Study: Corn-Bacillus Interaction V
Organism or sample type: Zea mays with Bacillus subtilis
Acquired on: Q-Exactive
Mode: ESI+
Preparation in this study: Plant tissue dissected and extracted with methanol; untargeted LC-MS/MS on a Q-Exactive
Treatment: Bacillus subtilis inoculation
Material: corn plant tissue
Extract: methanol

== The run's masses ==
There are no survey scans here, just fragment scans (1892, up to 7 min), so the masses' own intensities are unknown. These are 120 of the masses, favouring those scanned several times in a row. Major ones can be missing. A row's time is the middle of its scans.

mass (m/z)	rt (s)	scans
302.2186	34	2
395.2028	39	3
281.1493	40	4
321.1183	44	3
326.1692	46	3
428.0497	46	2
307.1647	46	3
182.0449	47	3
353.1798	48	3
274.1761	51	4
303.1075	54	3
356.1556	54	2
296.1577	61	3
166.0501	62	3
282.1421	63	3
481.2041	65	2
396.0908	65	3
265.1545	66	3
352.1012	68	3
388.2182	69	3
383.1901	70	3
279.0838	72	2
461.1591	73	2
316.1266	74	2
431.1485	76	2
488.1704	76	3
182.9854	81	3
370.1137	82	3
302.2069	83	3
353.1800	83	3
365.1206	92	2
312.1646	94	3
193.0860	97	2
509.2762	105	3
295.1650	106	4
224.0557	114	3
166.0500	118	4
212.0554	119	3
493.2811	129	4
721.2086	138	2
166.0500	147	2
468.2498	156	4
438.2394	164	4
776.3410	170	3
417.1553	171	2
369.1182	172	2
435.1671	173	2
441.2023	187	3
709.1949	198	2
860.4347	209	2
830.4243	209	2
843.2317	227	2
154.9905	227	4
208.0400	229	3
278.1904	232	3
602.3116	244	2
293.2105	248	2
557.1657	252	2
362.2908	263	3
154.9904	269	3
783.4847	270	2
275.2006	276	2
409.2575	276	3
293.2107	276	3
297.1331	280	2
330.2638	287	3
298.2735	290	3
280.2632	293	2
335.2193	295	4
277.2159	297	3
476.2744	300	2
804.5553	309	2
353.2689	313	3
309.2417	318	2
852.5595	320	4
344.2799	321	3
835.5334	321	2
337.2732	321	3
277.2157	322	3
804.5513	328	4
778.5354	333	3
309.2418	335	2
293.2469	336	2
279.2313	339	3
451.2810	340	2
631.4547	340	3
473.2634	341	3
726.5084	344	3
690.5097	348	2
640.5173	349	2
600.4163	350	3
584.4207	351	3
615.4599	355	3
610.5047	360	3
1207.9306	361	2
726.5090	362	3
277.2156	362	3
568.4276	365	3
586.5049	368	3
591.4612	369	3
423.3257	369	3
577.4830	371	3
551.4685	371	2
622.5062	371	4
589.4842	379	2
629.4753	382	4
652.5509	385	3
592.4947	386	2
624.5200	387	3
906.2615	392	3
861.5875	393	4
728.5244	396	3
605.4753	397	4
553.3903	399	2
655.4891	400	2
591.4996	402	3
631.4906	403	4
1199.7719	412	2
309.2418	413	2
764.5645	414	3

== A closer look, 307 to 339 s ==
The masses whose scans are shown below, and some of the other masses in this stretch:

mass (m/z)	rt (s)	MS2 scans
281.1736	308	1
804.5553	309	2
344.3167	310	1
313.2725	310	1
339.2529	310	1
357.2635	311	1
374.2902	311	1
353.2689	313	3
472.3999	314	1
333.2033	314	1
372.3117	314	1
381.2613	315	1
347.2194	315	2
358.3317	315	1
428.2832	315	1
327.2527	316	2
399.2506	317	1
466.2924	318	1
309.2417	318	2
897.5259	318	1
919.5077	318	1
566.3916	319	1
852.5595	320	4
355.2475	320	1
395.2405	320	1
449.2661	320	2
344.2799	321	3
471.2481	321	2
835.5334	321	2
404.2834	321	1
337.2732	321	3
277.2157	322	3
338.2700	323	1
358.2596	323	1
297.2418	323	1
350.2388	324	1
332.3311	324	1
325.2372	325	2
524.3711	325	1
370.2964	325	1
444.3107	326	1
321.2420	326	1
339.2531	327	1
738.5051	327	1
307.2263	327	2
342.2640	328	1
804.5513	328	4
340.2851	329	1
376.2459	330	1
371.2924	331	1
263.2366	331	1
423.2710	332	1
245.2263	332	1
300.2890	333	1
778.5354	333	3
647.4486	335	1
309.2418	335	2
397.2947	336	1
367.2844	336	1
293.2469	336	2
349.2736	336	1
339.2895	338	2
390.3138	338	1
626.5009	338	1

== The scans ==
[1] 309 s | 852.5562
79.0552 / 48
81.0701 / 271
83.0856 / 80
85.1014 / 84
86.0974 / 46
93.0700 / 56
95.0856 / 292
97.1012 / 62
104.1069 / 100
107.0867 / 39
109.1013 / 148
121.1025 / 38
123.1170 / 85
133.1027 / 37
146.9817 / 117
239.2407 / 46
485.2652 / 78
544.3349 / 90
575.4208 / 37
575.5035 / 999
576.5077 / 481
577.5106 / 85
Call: Likely formula C43H79O13P ([M+NH4]+, ion C43H83NO13P+). Confidence 0.87. Likely class: Glycerophospholipids.
Peaks:
  79.0552 = C6H7+
  81.0701 = C6H9+
  83.0856 = C6H11+
  85.1014 = C6H13+
  93.0700 = C7H9+
  95.0856 = C7H11+
  97.1012 = C7H13+
  109.1013 = C8H13+
  123.1170 = C9H15+
  575.5035 = C37H67O4+

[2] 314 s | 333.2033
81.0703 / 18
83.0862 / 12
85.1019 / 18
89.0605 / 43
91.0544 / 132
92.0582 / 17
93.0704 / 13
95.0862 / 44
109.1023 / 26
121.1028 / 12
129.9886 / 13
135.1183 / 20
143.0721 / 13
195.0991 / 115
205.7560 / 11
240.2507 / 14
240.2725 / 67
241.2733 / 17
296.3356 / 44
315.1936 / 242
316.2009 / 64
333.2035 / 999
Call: Likely formula C18H30O4 ([M+Na]+, ion C18H30NaO4+). Confidence 0.91.
Peaks:
  81.0703 = C6H9+
  83.0862 = C6H11+
  85.1019 = C6H13+
  91.0544 = C7H7+
  93.0704 = C7H9+
  95.0862 = C7H11+
  195.0991 = C9H16NaO3+
  315.1936 = C18H28NaO3+ (H2O lost)
  316.2009 = C18H29NaO3+•
  333.2035 = C18H30NaO4+ (precursor)

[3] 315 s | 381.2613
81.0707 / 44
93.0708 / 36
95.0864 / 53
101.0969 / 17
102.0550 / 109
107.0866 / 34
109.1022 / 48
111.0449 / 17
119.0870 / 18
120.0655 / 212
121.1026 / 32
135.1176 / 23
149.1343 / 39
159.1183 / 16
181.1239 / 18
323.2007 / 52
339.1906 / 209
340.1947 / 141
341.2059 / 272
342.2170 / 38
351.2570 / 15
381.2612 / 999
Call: Best ion formula, uncertain: C22H37O5+. This scan alone may not settle the call.

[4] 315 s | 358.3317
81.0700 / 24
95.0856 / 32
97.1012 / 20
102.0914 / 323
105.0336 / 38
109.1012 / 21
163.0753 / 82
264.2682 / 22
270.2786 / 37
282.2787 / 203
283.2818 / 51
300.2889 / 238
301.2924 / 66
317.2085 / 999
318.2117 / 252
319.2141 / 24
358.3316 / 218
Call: Likely formula C21H43NO3 ([M+H]+, ion C21H44NO3+). Much of the strong signal is not assigned to this ion.

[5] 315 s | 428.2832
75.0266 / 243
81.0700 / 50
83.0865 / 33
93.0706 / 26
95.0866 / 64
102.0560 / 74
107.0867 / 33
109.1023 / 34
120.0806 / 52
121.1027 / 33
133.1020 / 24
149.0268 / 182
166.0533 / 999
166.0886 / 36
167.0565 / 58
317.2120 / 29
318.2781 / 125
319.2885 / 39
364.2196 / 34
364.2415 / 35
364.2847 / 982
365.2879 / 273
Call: Likely formula C23H41NO4S ([M+H]+, ion C23H42NO4S+). Confidence 0.97. Likely class: Carboxylic acids and derivatives.
Peaks:
  75.0266 = C3H7S+
  81.0700 = C6H9+
  120.0806 = C8H10N+
  149.0268 = C5H9O3S+
  166.0533 = C5H12NO3S+
  318.2781 = C21H36NO+
  364.2847 = C22H38NO3+ (CH4OS lost)

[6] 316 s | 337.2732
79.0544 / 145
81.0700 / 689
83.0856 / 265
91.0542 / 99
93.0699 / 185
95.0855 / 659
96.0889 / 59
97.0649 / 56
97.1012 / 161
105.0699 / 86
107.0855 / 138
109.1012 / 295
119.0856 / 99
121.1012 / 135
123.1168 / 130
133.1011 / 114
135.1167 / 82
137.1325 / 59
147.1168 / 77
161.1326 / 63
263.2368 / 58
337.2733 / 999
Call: Tentatively the lipid MG 18:2 (C21H38O4, [M+H-H2O]+). Confidence 0.58.
Peaks:
  79.0544 = C6H7+
  81.0700 = C6H9+
  83.0856 = C6H11+
  91.0542 = C7H7+
  93.0699 = C7H9+
  95.0855 = C7H11+
  97.0649 = C6H9O+
  97.1012 = C7H13+
  105.0699 = C8H9+
  107.0855 = C8H11+
  109.1012 = C8H13+
  119.0856 = C9H11+
  121.1012 = C9H13+
  123.1168 = C9H15+
  133.1011 = C10H13+
  135.1167 = C10H15+
  137.1325 = C10H17+
  147.1168 = C11H15+
  161.1326 = C12H17+
  263.2368 = C18H31O+ (C3H6O2 lost)
  337.2733 = C21H37O3+ (precursor)

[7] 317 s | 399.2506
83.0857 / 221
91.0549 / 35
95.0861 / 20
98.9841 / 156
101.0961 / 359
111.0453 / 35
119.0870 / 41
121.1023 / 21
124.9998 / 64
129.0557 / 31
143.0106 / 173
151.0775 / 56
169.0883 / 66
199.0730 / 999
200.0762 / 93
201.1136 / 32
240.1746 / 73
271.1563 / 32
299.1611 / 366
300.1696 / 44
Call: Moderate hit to Tri(butoxyethyl)phosphate, CCCCOCCOP(=O)(OCCOCCCC)OCCOCCCC; C18H39O7P as [M+H]+. The formula is firmer than the structure. Class: Organic phosphoric acids and derivatives.
Peaks:
  83.0857 = C6H11+
  98.9841 = H4O4P+
  101.0961 = C6H13O+
  124.9998 = C2H6O4P+
  143.0106 = C2H8O5P+
  199.0730 = C6H16O5P+
  299.1611 = C12H28O6P+

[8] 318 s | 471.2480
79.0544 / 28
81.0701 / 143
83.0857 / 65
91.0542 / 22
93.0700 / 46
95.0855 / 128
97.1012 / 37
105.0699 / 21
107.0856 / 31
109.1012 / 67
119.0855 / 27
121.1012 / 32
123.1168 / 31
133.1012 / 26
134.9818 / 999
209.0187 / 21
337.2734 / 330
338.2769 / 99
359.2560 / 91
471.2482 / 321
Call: Likely formula C22H41O7P ([M+Na]+, ion C22H41NaO7P+). Confidence 0.94. Likely class: Glycerophospholipids.
Structure candidates for C22H41O7P [M+Na]+, most likely first:
  0.43 CCCCCC=CCC=CCCCCCCCC(=O)OCC(O)COP(=O)(O)OC
  0.06 CCCCCC=CCC=CCCCCCCCC(=O)OC(CO)COP(=O)(O)OC (in silico)
  0.51 something else
Peaks:
  81.0701 = C6H9+
  83.0857 = C6H11+
  93.0700 = C7H9+
  95.0855 = C7H11+
  109.1012 = C8H13+
  134.9818 = CH5NaO4P+
  359.2560 = C21H36NaO3+
  471.2482 = C22H41NaO7P+ (precursor)

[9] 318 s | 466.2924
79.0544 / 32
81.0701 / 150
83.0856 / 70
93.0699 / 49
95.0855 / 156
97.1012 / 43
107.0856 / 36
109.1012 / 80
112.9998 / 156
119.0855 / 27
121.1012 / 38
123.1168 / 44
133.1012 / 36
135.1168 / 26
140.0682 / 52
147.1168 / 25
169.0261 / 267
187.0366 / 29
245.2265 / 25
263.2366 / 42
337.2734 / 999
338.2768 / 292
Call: Elutes with scan 8, and the two masses fit one molecule, C22H41O7P, as [M+Na]+ there and [M+NH4]+ here. Tentatively CCCCCC=CCC=CCCCCCCCC(=O)OCC(O)COP(=O)(O)OC or a related isomer (C22H41O7P, [M+NH4]+). Confidence 0.51. Likely class: Glycerophospholipids.
Peaks:
  81.0701 = C6H9+
  83.0856 = C6H11+
  93.0699 = C7H9+
  95.0855 = C7H11+
  97.1012 = C7H13+
  109.1012 = C8H13+
  112.9998 = CH6O4P+
  123.1168 = C9H15+
  169.0261 = C4H10O5P+
  263.2366 = C18H31O+
  337.2734 = C21H37O3+

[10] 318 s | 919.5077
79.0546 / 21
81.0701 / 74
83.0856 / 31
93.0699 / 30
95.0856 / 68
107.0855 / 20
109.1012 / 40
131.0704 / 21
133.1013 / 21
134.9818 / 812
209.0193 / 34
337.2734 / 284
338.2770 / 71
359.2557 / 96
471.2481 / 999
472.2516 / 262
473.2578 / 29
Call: Appears at about the same time as scan 9, and the two masses fit one molecule, C22H41O7P, as [M+NH4]+ there and [2M+Na]+ here. The ion is then C44H82NaO14P2+.
Peaks:
  81.0701 = C6H9+
  95.0856 = C7H11+
  109.1012 = C8H13+
  134.9818 = CH5NaO4P+
  359.2557 = C21H36NaO3+

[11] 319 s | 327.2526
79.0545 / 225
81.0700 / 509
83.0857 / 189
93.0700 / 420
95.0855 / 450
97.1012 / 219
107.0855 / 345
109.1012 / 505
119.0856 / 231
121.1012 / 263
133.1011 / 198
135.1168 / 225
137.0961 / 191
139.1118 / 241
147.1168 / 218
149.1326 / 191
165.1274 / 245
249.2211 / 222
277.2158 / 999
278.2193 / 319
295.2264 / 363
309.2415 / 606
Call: Likely formula C19H34O4 ([M+H]+, ion C19H35O4+). Confidence 0.91.
Peaks:
  79.0545 = C6H7+
  81.0700 = C6H9+
  83.0857 = C6H11+
  93.0700 = C7H9+
  95.0855 = C7H11+
  97.1012 = C7H13+
  107.0855 = C8H11+
  109.1012 = C8H13+
  119.0856 = C9H11+
  121.1012 = C9H13+
  133.1011 = C10H13+
  135.1168 = C10H15+
  137.0961 = C9H13O+
  139.1118 = C9H15O+
  147.1168 = C11H15+
  149.1326 = C11H17+
  165.1274 = C11H17O+
  249.2211 = C17H29O+ (C2H6O3 lost)
  277.2158 = C18H29O2+
  295.2264 = C18H31O3+ (CH4O lost)
  309.2415 = C19H33O3+ (H2O lost)

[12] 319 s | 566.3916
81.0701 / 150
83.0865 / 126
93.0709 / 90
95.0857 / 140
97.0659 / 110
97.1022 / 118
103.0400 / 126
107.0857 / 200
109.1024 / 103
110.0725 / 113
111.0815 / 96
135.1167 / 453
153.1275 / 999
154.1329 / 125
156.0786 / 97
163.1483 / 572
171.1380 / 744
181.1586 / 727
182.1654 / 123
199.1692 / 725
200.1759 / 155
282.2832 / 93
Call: Likely formula C28H52O10 ([M+NH4]+, ion C28H56NO10+). Confidence 0.99. Likely class: Fatty Acyls.
Structure candidates for C28H52O10 [M+NH4]+, most likely first:
  0.09 CCCCCCCCCC(CC(=O)O)OC(=O)CC(CCCCCCC)OC1OC(CO)C(O)C(O)C1O (in silico)
  0.06 CCCCCCCCCC(CC(=O)OC(CCCCCCC)CC(=O)O)OC1OC(CO)C(O)C(O)C1O (in silico)
  0.85 something else
Peaks:
  81.0701 = C6H9+
  83.0865 = C6H11+
  95.0857 = C7H11+
  97.1022 = C7H13+
  103.0400 = C4H7O3+
  107.0857 = C8H11+
  135.1167 = C10H15+
  153.1275 = C10H17O+
  163.1483 = C12H19+
  171.1380 = C10H19O2+
  181.1586 = C12H21O+
  199.1692 = C12H23O2+

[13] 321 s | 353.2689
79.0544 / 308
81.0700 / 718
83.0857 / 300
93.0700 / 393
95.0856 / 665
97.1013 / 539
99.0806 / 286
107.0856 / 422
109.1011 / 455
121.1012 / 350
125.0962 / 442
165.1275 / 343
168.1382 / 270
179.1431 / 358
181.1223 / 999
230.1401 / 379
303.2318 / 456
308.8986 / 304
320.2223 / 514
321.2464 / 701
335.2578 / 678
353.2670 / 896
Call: Likely formula C21H36O4 ([M+H]+, ion C21H37O4+). Confidence 0.92.
Peaks:
  79.0544 = C6H7+
  81.0700 = C6H9+
  83.0857 = C6H11+
  93.0700 = C7H9+
  95.0856 = C7H11+
  97.1013 = C7H13+
  99.0806 = C6H11O+
  107.0856 = C8H11+
  109.1011 = C8H13+
  121.1012 = C9H13+
  125.0962 = C8H13O+
  165.1275 = C11H17O+
  179.1431 = C12H19O+
  181.1223 = C11H17O2+
  303.2318 = C20H31O2+
  335.2578 = C21H35O3+ (H2O lost)
  353.2670 = C21H37O4+ (precursor)

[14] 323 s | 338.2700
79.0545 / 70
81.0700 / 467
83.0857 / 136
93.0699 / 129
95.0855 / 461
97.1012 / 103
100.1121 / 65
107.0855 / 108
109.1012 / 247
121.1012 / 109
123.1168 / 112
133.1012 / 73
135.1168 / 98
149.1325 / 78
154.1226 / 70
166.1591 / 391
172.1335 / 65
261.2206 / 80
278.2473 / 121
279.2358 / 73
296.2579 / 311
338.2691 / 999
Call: The ion is C20H36NO3+. Confidence 1.00.
Peaks:
  79.0545 = C6H7+
  81.0700 = C6H9+
  83.0857 = C6H11+
  93.0699 = C7H9+
  95.0855 = C7H11+
  97.1012 = C7H13+
  100.1121 = C6H14N+
  107.0855 = C8H11+
  109.1012 = C8H13+
  121.1012 = C9H13+
  123.1168 = C9H15+
  133.1012 = C10H13+
  135.1168 = C10H15+
  149.1325 = C11H17+
  154.1226 = C9H16NO+
  166.1591 = C11H20N+
  172.1335 = C9H18NO2+
  261.2206 = C18H29O+ (C2H7NO2 lost)
  278.2473 = C18H32NO+ (C2H4O2 lost)
  296.2579 = C18H34NO2+ (C2H2O lost)
  338.2691 = C20H36NO3+ (precursor)

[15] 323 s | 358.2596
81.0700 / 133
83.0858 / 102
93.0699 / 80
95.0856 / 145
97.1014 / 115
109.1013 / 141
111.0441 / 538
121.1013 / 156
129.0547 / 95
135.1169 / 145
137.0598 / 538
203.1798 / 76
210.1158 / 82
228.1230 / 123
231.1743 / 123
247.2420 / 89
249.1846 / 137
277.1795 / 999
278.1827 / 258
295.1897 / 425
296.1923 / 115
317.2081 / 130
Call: Likely formula C19H32O5 ([M+NH4]+, ion C19H36NO5+). Confidence 0.92.
Structure candidates for C19H32O5 [M+NH4]+, most likely first:
  0.25 COC(=O)CCCCCCCCCCC1(OC)OC(=O)C(C)=C1C
  0.75 something else
Peaks:
  81.0700 = C6H9+
  83.0858 = C6H11+
  93.0699 = C7H9+
  95.0856 = C7H11+
  97.1014 = C7H13+
  109.1013 = C8H13+
  111.0441 = C6H7O2+
  121.1013 = C9H13+
  129.0547 = C6H9O3+
  135.1169 = C10H15+
  137.0598 = C8H9O2+
  228.1230 = C11H18NO4+
  231.1743 = C16H23O+
  247.2420 = C18H31+
  249.1846 = C16H25O2+
  277.1795 = C17H25O3+
  295.1897 = C17H27O4+

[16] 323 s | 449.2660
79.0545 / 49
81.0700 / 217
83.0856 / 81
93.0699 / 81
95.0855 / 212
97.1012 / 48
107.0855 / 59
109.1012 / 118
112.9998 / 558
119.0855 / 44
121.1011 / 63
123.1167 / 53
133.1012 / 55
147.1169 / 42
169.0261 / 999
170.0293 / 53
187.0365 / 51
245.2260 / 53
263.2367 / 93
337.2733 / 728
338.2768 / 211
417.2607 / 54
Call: Elutes with scan 9, and the two masses fit one molecule, C22H41O7P, as [M+NH4]+ there and [M+H]+ here. So this ion is probably C22H42O7P+.
Structure candidates for C22H41O7P [M+H]+, most likely first:
  0.44 CCCCCC=CCC=CCCCCCCCC(=O)OCC(O)COP(=O)(O)OC
  0.05 CCCCCC=CCC=CCCCCCCCC(=O)OC(CO)COP(=O)(O)OC (in silico)
  0.51 something else
Peaks:
  79.0545 = C6H7+
  81.0700 = C6H9+
  83.0856 = C6H11+
  93.0699 = C7H9+
  95.0855 = C7H11+
  97.1012 = C7H13+
  107.0855 = C8H11+
  109.1012 = C8H13+
  112.9998 = CH6O4P+
  119.0855 = C9H11+
  121.1011 = C9H13+
  123.1167 = C9H15+
  133.1012 = C10H13+
  147.1169 = C11H15+
  169.0261 = C4H10O5P+
  187.0365 = C4H12O6P+
  245.2260 = C18H29+
  263.2367 = C18H31O+
  337.2733 = C21H37O3+

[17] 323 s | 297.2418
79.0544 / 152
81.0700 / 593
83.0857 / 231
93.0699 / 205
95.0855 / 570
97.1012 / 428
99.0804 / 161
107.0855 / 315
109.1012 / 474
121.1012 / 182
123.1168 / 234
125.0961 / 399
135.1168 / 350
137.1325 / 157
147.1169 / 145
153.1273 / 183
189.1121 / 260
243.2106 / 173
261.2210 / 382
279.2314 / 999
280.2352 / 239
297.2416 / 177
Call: The ion is C18H33O3+. Confidence 1.00.
Peaks:
  79.0544 = C6H7+
  81.0700 = C6H9+
  83.0857 = C6H11+
  93.0699 = C7H9+
  95.0855 = C7H11+
  97.1012 = C7H13+
  99.0804 = C6H11O+
  107.0855 = C8H11+
  109.1012 = C8H13+
  121.1012 = C9H13+
  123.1168 = C9H15+
  125.0961 = C8H13O+
  135.1168 = C10H15+
  137.1325 = C10H17+
  147.1169 = C11H15+
  153.1273 = C10H17O+
  243.2106 = C18H27+ (3 H2O lost)
  261.2210 = C18H29O+ (2 H2O lost)
  279.2314 = C18H31O2+ (H2O lost)
  297.2416 = C18H33O3+ (precursor)

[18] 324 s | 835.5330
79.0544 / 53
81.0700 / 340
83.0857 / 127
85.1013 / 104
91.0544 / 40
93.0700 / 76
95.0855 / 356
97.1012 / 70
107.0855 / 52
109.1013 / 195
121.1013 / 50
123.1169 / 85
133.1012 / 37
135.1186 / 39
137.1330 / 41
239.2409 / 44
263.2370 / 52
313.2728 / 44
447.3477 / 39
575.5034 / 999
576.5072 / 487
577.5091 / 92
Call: This mass peaks at the same time as that of scan 1, and the two masses fit one molecule, C43H79O13P, as [M+NH4]+ there and [M+H]+ here. That would make the ion C43H80O13P+.
Peaks:
  79.0544 = C6H7+
  81.0700 = C6H9+
  83.0857 = C6H11+
  85.1013 = C6H13+
  91.0544 = C7H7+
  93.0700 = C7H9+
  95.0855 = C7H11+
  97.1012 = C7H13+
  107.0855 = C8H11+
  109.1013 = C8H13+
  121.1013 = C9H13+
  123.1169 = C9H15+
  137.1330 = C10H17+
  263.2370 = C18H31O+
  313.2728 = C19H37O3+
  575.5034 = C37H67O4+

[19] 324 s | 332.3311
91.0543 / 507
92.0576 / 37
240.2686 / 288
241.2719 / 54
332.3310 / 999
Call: [M]+ of C23H42N: Benzyl-dimethyl-tetradecylammonium, CCCCCCCCCCCCCC[N+](C)(C)Cc1ccccc1, or an isomer much like it. Confidence 0.94.
Peaks:
  91.0543 = C7H7+
  240.2686 = C16H34N+ (C7H8 lost)
  332.3310 = C23H42N+ (precursor)

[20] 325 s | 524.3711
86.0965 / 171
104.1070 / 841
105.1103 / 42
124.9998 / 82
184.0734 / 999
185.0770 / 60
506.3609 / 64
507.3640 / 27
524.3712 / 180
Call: [M+H]+ of LPC 18:0, C26H54NO7P (rule-based lipid annotation).
Peaks:
  86.0965 = C5H12N+
  104.1070 = C5H14NO+
  124.9998 = C2H6O4P+
  184.0734 = C5H15NO4P+
  506.3609 = C26H53NO6P+ (H2O lost)
  524.3712 = C26H55NO7P+ (precursor)

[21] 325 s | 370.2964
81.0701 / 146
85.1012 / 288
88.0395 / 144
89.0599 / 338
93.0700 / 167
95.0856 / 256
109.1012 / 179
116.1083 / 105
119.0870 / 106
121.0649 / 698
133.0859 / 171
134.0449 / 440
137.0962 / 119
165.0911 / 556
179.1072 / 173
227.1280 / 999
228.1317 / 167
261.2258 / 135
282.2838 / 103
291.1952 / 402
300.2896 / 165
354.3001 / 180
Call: The ion is C21H40NO4+. Confidence 0.96.
Peaks:
  81.0701 = C6H9+
  85.1012 = C6H13+
  88.0395 = C3H6NO2+
  93.0700 = C7H9+
  95.0856 = C7H11+
  109.1012 = C8H13+
  121.0649 = C8H9O+
  134.0449 = C4H8NO4+
  137.0962 = C9H13O+
  165.0911 = C10H13O2+
  179.1072 = C11H15O2+
  227.1280 = C12H19O4+
  300.2896 = C18H38NO2+ (C3H2O2 lost)

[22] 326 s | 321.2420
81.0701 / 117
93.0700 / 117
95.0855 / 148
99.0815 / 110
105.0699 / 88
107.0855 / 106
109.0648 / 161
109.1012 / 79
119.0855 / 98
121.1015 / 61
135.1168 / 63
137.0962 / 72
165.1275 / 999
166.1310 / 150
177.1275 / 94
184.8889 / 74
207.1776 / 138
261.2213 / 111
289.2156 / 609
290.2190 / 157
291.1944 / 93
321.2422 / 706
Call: The ion is C20H33O3+. Confidence 0.92.
Structure candidates, most likely first:
  0.27 methyl (E)-9-(3-methyl-5-pentylfuran-2-yl)non-8-enoate, CCCCCc1cc(C)c(C=CCCCCCCC(=O)OC)o1 as [M+H]+
  0.06 methyl 9-hydroxy-9-(3-methyl-5-pentylfuran-2-yl)nonanoate, CCCCCc1cc(C)c(C(O)CCCCCCCC(=O)OC)o1 as [M+H-H2O]+
  0.67 something else
Peaks:
  81.0701 = C6H9+
  93.0700 = C7H9+
  95.0855 = C7H11+
  105.0699 = C8H9+
  107.0855 = C8H11+
  109.0648 = C7H9O+
  109.1012 = C8H13+
  119.0855 = C9H11+
  121.1015 = C9H13+
  135.1168 = C10H15+
  137.0962 = C9H13O+
  165.1275 = C11H17O+
  177.1275 = C12H17O+
  261.2213 = C18H29O+ (C2H4O2 lost)
  289.2156 = C19H29O2+ (CH4O lost)
  291.1944 = C18H27O3+ (C2H6 lost)
  321.2422 = C20H33O3+ (precursor)

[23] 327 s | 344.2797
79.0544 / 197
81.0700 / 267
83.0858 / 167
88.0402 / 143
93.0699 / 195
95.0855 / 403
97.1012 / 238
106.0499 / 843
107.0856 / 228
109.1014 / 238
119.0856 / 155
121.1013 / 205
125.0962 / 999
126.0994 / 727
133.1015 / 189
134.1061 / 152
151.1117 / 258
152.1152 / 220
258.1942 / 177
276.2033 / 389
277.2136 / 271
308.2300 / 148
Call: Elutes with scan 11, and the two masses fit one molecule, C19H34O4, as [M+H]+ there and [M+NH4]+ here. That would make the ion C19H38NO4+.
Peaks:
  79.0544 = C6H7+
  81.0700 = C6H9+
  83.0858 = C6H11+
  88.0402 = C3H6NO2+
  93.0699 = C7H9+
  95.0855 = C7H11+
  97.1012 = C7H13+
  106.0499 = C3H8NO3+
  107.0856 = C8H11+
  109.1014 = C8H13+
  119.0856 = C9H11+
  121.1013 = C9H13+
  125.0962 = C8H13O+
  133.1015 = C10H13+
  151.1117 = C10H15O+

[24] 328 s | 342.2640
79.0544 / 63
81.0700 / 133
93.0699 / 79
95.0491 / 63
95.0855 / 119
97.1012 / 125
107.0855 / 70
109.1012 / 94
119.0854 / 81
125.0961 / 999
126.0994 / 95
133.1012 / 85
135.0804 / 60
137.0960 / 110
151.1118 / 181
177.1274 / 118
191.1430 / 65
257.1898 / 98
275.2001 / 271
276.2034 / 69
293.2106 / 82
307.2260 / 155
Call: Likely formula C19H32O4 ([M+NH4]+, ion C19H36NO4+). Confidence 0.99.
Peaks:
  79.0544 = C6H7+
  81.0700 = C6H9+
  93.0699 = C7H9+
  95.0491 = C6H7O+
  95.0855 = C7H11+
  97.1012 = C7H13+
  107.0855 = C8H11+
  109.1012 = C8H13+
  119.0854 = C9H11+
  125.0961 = C8H13O+
  133.1012 = C10H13+
  135.0804 = C9H11O+
  137.0960 = C9H13O+
  151.1118 = C10H15O+
  177.1274 = C12H17O+
  257.1898 = C18H25O+
  275.2001 = C18H27O2+
  293.2106 = C18H29O3+
  307.2260 = C19H31O3+ (H2O + NH3 lost)

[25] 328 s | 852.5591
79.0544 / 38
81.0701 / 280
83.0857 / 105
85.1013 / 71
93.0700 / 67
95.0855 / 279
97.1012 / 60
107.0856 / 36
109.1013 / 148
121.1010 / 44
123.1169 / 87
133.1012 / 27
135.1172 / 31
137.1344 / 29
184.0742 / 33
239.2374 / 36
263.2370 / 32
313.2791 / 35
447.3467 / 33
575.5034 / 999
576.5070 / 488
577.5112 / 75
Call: [M+NH4]+ of PI 34:2, C43H79O13P (rule-based lipid annotation). Sum composition; the individual chains are not resolved.
Peaks:
  81.0701 = C6H9+
  83.0857 = C6H11+
  85.1013 = C6H13+
  93.0700 = C7H9+
  95.0855 = C7H11+
  97.1012 = C7H13+
  109.1013 = C8H13+
  121.1010 = C9H13+
  123.1169 = C9H15+
  575.5034 = C37H67O4+

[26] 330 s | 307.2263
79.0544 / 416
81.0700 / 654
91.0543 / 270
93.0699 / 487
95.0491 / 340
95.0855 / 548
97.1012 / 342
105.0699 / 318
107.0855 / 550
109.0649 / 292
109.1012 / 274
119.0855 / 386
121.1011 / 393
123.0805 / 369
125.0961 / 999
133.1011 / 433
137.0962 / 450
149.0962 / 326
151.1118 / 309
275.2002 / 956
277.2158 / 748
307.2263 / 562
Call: Elutes with scan 24, and the two masses fit one molecule, C19H32O4, as [M+NH4]+ there and [M+H-H2O]+ here. That would make the ion C19H31O3+.
Peaks:
  79.0544 = C6H7+
  81.0700 = C6H9+
  91.0543 = C7H7+
  93.0699 = C7H9+
  95.0491 = C6H7O+
  95.0855 = C7H11+
  97.1012 = C7H13+
  105.0699 = C8H9+
  107.0855 = C8H11+
  109.0649 = C7H9O+
  109.1012 = C8H13+
  119.0855 = C9H11+
  121.1011 = C9H13+
  123.0805 = C8H11O+
  125.0961 = C8H13O+
  133.1011 = C10H13+
  137.0962 = C9H13O+
  149.0962 = C10H13O+
  151.1118 = C10H15O+
  275.2002 = C18H27O2+ (CH4O lost)
  307.2263 = C19H31O3+ (precursor)

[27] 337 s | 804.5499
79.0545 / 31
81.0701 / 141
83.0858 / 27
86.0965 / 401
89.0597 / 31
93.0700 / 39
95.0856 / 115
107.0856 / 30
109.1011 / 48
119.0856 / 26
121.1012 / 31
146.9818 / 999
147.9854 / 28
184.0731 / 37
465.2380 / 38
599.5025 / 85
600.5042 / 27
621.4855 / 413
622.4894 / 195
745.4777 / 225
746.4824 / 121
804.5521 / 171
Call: Tentatively the lipid PC 36:4 (C44H80NO8P, [M+Na]+). Confidence 0.60.
Peaks:
  81.0701 = C6H9+
  86.0965 = C5H12N+
  95.0856 = C7H11+
  109.1011 = C8H13+
  146.9818 = C2H5NaO4P+
  745.4777 = C41H71NaO8P+ (C3H9N lost)
  746.4824 = C41H72NaO8P+•
  804.5521 = C44H80NNaO8P+ (precursor)

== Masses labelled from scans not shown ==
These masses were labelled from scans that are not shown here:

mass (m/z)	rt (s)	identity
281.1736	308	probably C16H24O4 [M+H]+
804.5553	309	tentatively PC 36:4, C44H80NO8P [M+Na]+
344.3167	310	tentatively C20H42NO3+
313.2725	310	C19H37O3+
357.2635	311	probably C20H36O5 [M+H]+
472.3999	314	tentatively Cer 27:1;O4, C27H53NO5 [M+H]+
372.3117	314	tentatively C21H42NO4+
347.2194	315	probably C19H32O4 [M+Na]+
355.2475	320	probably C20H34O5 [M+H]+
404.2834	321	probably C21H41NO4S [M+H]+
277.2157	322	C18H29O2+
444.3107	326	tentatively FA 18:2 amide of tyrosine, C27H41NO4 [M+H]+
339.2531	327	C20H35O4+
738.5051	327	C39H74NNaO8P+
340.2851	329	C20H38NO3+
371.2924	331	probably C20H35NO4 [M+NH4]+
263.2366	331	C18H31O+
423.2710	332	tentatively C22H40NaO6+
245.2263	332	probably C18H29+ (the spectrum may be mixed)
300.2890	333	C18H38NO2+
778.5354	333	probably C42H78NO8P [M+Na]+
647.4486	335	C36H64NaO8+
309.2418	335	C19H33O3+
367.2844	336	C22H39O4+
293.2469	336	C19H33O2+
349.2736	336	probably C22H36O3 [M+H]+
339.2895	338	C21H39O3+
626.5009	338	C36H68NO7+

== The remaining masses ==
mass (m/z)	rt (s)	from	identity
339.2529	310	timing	probably [M+H-H2O]+ of the molecule that gives 357.2635 (C20H36O5)
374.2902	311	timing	probably [M+NH4]+ of the molecule that gives 357.2635 (C20H36O5)
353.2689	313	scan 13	probably C21H36O4 [M+H]+
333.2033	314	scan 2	probably C18H30O4 [M+Na]+
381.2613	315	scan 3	tentatively C22H37O5+
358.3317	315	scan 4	probably C21H43NO3 [M+H]+ (the spectrum may be mixed)
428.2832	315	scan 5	probably C23H41NO4S [M+H]+
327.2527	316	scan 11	probably C19H34O4 [M+H]+
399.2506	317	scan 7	tentatively Tri(butoxyethyl)phosphate or an isomer, C18H39O7P [M+H]+, usually a lab contaminant
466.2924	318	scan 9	tentatively CCCCCC=CCC=CCCCCCCCC(=O)OCC(O)COP(=O)(O)OC or an isomer, C22H41O7P [M+NH4]+
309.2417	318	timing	probably [M+H-H2O]+ of the molecule that gives 327.2527 (C19H34O4)
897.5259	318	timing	probably [2M+H]+ of the molecule that gives 466.2924 (tentatively CCCCCC=CCC=CCCCCCCCC(=O)OCC(O)COP(=O)(O)OC or an isomer)
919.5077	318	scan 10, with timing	probably [2M+Na]+ of the molecule that gives 466.2924 (tentatively CCCCCC=CCC=CCCCCCCCC(=O)OCC(O)COP(=O)(O)OC or an isomer)
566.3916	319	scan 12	probably C28H52O10 [M+NH4]+
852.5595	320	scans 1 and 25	PI 34:2, C43H79O13P [M+NH4]+
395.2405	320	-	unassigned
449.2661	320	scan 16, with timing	probably [M+H]+ of the molecule that gives 466.2924 (tentatively CCCCCC=CCC=CCCCCCCCC(=O)OCC(O)COP(=O)(O)OC or an isomer)
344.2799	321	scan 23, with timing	probably [M+NH4]+ of the molecule that gives 327.2527 (C19H34O4)
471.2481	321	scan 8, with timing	probably [M+Na]+ of the molecule that gives 466.2924 (tentatively CCCCCC=CCC=CCCCCCCCC(=O)OCC(O)COP(=O)(O)OC or an isomer)
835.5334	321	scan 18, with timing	probably [M+H]+ of the molecule that gives 852.5595 (PI 34:2)
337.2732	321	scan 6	tentatively MG 18:2, C21H38O4 [M+H-H2O]+
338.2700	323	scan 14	C20H36NO3+
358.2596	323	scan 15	probably C19H32O5 [M+NH4]+
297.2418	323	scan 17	C18H33O3+
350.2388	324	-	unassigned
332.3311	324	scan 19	Benzyl-dimethyl-tetradecylammonium or an isomer, C23H42N [M]+, usually a lab contaminant
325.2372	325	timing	probably [M+H]+ of the molecule that gives 342.2640 (C19H32O4)
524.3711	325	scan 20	LPC 18:0, C26H54NO7P [M+H]+
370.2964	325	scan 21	C21H40NO4+
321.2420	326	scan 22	C20H33O3+
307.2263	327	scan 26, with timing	probably [M+H-H2O]+ of the molecule that gives 342.2640 (C19H32O4)
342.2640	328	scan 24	probably C19H32O4 [M+NH4]+
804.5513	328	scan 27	tentatively PC 36:4, C44H80NO8P [M+Na]+
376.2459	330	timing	probably [M+Na]+ of the molecule that gives 371.2924 (C20H35NO4)
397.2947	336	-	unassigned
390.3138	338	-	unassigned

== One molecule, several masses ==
- At 311 s, 3 masses probably come from one molecule, C20H36O5: 357.2635 [M+H]+, 374.2902 [M+NH4]+ and 339.2529 [M+H-H2O]+.
- At 316 s, 3 masses probably come from one molecule, C19H34O4: 327.2527 [M+H]+, 344.2799 [M+NH4]+ and 309.2417 [M+H-H2O]+.
- At 318 s, 5 masses probably come from one molecule, tentatively CCCCCC=CCC=CCCCCCCCC(=O)OCC(O)COP(=O)(O)OC or an isomer (C22H41O7P): 466.2924 [M+NH4]+, 449.2661 [M+H]+, 471.2481 [M+Na]+, 897.5259 [2M+H]+ and 919.5077 [2M+Na]+.
- At 320 s, 2 masses probably come from one molecule, PI 34:2 (C43H79O13P): 852.5595 [M+NH4]+ and 835.5334 [M+H]+.
- At 328 s, 3 masses probably come from one molecule, C19H32O4: 342.2640 [M+NH4]+, 325.2372 [M+H]+ and 307.2263 [M+H-H2O]+.
- At 331 s, 2 masses probably come from one molecule, C20H35NO4: 371.2924 [M+NH4]+ and 376.2459 [M+Na]+.